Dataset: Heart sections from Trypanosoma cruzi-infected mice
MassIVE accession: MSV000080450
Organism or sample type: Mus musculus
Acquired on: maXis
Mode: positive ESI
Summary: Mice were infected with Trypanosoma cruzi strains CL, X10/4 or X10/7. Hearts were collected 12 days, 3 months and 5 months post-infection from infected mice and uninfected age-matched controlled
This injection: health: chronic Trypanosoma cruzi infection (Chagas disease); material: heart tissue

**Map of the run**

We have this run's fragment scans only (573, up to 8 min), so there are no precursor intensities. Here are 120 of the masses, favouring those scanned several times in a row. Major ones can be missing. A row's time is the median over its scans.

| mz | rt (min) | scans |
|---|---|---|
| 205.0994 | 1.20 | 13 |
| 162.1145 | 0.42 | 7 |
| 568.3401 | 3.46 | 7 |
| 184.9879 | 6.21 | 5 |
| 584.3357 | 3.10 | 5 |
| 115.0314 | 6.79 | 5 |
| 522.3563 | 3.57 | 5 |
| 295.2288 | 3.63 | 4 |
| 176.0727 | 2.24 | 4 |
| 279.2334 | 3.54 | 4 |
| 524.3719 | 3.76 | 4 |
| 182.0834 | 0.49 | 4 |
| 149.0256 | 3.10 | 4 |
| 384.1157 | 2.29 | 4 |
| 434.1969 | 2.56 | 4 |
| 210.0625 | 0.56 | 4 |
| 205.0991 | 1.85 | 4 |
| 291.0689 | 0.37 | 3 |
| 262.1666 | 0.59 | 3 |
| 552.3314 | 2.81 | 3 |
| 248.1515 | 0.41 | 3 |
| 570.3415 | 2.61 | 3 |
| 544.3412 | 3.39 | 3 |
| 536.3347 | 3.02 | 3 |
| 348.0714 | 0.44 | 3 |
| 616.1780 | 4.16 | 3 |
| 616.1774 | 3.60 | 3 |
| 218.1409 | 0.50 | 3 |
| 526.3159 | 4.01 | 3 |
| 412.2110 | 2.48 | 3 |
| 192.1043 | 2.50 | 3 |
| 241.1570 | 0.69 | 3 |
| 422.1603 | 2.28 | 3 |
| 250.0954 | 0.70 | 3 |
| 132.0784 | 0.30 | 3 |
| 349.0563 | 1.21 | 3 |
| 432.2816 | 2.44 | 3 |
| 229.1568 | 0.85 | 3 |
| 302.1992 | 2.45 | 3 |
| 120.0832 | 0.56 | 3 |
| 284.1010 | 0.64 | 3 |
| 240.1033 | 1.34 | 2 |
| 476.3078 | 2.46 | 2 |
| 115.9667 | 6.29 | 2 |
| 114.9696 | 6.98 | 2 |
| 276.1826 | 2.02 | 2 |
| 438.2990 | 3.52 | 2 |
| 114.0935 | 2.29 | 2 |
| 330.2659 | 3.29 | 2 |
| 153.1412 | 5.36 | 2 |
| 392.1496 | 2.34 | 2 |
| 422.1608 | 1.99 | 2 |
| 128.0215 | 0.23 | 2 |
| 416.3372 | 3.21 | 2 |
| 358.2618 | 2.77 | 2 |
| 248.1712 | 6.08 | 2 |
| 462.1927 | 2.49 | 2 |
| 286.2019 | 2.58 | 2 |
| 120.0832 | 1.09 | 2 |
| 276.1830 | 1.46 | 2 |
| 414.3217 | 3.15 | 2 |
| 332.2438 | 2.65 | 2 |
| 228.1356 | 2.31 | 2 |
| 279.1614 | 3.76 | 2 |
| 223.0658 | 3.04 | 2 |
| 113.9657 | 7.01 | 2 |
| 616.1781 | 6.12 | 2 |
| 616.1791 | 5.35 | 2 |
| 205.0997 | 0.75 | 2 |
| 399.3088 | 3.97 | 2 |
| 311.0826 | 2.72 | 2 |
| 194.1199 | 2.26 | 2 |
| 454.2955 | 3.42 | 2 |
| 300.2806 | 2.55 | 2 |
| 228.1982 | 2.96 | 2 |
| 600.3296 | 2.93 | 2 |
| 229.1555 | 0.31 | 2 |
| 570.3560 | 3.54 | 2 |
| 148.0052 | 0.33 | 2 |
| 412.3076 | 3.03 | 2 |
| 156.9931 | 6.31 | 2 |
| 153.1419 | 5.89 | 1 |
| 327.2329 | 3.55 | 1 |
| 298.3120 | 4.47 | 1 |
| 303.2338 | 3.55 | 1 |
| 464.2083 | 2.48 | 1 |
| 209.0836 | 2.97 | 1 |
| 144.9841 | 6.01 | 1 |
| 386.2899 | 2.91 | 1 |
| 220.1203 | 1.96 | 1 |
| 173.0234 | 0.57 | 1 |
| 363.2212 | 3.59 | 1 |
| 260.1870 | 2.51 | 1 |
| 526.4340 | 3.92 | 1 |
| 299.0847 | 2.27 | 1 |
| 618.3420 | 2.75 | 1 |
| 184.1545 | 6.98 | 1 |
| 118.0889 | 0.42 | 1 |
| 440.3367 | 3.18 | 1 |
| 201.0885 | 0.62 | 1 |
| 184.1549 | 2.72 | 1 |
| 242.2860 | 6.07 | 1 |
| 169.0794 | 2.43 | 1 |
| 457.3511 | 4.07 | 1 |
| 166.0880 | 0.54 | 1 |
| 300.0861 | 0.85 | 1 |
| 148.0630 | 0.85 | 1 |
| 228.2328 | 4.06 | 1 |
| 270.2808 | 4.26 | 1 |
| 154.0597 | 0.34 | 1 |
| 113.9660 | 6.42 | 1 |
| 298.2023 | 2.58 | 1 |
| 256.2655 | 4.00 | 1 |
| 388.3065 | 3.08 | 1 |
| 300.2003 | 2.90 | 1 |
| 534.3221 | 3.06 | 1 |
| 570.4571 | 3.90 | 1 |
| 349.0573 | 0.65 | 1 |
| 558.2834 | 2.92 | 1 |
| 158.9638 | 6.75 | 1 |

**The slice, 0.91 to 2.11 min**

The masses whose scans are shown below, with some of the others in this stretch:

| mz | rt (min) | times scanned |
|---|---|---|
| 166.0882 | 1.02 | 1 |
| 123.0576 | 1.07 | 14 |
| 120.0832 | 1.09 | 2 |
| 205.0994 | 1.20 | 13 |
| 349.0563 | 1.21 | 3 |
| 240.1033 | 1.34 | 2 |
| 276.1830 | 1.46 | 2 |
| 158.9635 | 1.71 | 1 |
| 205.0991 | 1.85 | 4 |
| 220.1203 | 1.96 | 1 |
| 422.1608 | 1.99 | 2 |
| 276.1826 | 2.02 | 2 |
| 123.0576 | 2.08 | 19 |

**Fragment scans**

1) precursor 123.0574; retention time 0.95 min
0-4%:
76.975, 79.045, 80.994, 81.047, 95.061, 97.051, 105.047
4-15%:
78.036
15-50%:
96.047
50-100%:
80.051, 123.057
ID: Neutral losses: HCN to 96.047, HNCO to 80.051, CH3NO to 78.036.

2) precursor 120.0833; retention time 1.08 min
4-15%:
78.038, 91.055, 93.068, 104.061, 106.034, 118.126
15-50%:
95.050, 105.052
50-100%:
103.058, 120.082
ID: Neutral losses: NH3 to 103.058. Ranked ion formulas (unconfirmed): C5H14NS+ 0.34.

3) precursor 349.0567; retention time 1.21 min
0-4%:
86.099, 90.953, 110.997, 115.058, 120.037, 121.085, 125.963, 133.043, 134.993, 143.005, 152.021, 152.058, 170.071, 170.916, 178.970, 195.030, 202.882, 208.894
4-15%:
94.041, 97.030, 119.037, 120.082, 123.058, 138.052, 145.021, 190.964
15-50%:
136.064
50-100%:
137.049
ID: [M+H]+ of C10H13N4O8P; best candidate, uncertain: Inosine-5'-monophosphate, O=c1nc[nH]c2c1ncn2C1OC(COP(=O)(O)O)C(O)C1O. Confidence 0.63. Class: Purine nucleotides.
Fragment ions: 97.030: C5H5O2+; 120.082: C8H10N+
Ranked candidates for C10H13N4O8P [M+H]+: Inosine-5'-monophosphate, O=c1nc[nH]c2c1ncn2C1OC(COP(=O)(O)O)C(O)C1O, p=0.63; not listed, p=0.37

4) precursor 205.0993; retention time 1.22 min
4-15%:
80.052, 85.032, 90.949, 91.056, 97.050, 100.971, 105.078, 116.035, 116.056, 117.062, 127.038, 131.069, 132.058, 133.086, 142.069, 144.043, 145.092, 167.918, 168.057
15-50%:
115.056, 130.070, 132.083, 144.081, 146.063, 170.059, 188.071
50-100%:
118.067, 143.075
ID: Composition C11H13N2O2+; not identified further. A better scan would help confirm this. Some main peaks are unassigned, so the spectrum may be mixed.

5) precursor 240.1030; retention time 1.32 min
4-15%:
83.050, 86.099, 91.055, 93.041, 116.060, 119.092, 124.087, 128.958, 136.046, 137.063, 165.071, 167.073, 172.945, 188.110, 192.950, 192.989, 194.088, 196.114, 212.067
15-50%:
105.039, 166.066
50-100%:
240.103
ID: Ion formula probably C15H14NO2+. A better scan would help confirm this.

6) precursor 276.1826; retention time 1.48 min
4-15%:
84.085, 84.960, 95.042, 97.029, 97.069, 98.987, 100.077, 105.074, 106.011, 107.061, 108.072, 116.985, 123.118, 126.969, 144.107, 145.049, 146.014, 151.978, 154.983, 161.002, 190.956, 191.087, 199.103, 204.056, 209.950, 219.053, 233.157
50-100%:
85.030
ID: Ion formula probably C13H26NO5+. A better scan would help confirm this. Some main peaks are unassigned, so the spectrum may be mixed.

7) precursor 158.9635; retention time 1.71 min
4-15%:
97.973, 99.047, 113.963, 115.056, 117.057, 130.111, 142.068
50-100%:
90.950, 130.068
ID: Likely salt cluster ion. A better scan would help confirm this. Confidence 0.57.

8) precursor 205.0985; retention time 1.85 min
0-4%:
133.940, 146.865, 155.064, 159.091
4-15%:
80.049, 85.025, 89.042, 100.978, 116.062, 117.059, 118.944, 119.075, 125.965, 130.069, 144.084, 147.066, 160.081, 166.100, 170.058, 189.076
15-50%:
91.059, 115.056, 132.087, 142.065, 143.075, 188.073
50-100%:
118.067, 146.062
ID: Composition C11H13N2O2+; not identified further. A better scan would help confirm this. Some main peaks are unassigned, so the spectrum may be mixed.

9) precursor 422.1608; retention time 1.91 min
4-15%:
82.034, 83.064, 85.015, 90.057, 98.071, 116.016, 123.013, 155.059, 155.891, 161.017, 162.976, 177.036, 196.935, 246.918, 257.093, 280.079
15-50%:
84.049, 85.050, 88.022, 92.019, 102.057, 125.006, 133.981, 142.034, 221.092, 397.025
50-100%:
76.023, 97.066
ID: Likely formula C16H27N3O8S ([M+H]+, ion C16H28N3O8S+). A better scan would help confirm this. Confidence 0.71.
Fragment ions: 76.023: C2H6NS+; 88.022: C3H6NS+; 90.057: C3H8NO2+; 97.066: C6H9O+; 116.016: C4H6NOS+; 123.013: C3H7O3S+; 125.006: C6H5OS+; 161.017: C8H5N2S+; 221.092: C11H13N2O3+

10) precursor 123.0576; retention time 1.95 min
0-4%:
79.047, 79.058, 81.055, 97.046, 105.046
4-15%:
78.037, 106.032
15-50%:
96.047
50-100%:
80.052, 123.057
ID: Neutral losses: HCN to 96.047, HNCO to 80.052, CH3NO to 78.037.

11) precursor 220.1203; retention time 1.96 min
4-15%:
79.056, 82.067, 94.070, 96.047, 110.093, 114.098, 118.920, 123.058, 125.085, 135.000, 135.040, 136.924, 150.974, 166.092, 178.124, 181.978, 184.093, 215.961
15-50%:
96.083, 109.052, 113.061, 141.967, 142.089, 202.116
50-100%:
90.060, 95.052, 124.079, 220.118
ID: Ion formula probably C9H18NO5+. A better scan would help confirm this. Some main peaks are unassigned, so the spectrum may be mixed.

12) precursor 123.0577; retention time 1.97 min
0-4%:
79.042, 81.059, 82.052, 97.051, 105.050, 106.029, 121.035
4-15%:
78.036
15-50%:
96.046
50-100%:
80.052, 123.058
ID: Neutral losses: HCN to 96.046, HNCO to 80.052, CH3NO to 78.036.

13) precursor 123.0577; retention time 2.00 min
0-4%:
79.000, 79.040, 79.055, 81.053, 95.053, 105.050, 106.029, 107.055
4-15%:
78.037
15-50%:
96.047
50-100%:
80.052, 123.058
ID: Neutral losses: HCN to 96.047, HNCO to 80.052, CH3NO to 78.037.

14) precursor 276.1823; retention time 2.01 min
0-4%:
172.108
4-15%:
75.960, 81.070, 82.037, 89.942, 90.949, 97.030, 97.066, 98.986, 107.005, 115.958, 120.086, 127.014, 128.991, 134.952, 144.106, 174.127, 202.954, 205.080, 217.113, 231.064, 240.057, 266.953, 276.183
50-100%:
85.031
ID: Ion formula probably C13H26NO5+. A better scan would help confirm this. Some main peaks are unassigned, so the spectrum may be mixed.

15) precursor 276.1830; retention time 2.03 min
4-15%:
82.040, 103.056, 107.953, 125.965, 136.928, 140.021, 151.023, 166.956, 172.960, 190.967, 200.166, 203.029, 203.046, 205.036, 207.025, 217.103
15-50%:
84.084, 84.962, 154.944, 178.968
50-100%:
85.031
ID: Ion formula probably C13H26NO5+. A better scan would help confirm this. Some main peaks are unassigned, so the spectrum may be mixed.

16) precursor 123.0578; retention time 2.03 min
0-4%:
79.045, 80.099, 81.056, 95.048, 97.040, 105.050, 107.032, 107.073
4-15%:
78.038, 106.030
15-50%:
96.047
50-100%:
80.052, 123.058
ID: Neutral losses: HCN to 96.047, HNCO to 80.052.

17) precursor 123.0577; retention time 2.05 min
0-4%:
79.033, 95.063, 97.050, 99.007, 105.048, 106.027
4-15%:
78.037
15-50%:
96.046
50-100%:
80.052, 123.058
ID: Neutral losses: HCN to 96.046, HNCO to 80.052, CH3NO to 78.037. Low-mass fragments fit 96.046 C5H6NO+.

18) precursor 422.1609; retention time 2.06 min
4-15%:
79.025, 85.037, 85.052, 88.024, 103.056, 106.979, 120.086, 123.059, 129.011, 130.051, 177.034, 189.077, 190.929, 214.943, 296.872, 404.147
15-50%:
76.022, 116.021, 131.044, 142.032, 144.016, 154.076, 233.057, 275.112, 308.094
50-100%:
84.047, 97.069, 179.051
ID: Ion formula probably C16H28N3O8S+. Confidence 0.59.
Fragment ions: 76.022: C2H6NS+; 103.056: C8H7+; 106.979: C2H3O3S+; 120.086: C5H14NS+; 123.059: C3H11N2OS+; 129.011: C4H5N2OS+; 130.051: C5H8NO3+; 131.044: C4H7N2O3+; 142.032: C6H8NOS+; 189.077: C8H13O5+; 275.112: C12H19O7+; 404.147: C16H26N3O7S+ (H2O lost)
Ranked candidates for C16H27N3O8S [M+H]+: CCC(O)C(CC=O)SCC(NC(=O)CCC(N)C(=O)O)C(=O)NCC(=O)O (in silico), p=0.12; not listed, p=0.88

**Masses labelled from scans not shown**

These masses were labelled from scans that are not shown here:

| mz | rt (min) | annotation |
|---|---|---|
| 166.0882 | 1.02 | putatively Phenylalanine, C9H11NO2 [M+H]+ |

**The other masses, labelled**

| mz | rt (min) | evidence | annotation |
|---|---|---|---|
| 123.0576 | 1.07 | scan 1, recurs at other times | not assigned (perhaps background, or a peak's tail) |
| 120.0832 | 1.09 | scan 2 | not assigned |
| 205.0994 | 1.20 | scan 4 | probably C11H13N2O2+ (the spectrum may be mixed) |
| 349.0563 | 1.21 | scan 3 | tentatively Inosine-5'-monophosphate, C10H13N4O8P [M+H]+ |
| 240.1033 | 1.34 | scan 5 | tentatively C15H14NO2+ |
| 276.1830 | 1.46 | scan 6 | tentatively C13H26NO5+ (the spectrum may be mixed) |
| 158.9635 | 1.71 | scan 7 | probably a salt cluster ion |
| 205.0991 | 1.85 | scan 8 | probably C11H13N2O2+ (the spectrum may be mixed) |
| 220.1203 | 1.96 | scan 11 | tentatively C9H18NO5+ (the spectrum may be mixed) |
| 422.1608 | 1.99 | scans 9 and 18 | probably C16H27N3O8S [M+H]+ |
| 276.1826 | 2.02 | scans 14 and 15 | tentatively C13H26NO5+ (the spectrum may be mixed) |
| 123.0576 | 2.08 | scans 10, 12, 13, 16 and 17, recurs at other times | not assigned (perhaps background, or a peak's tail) |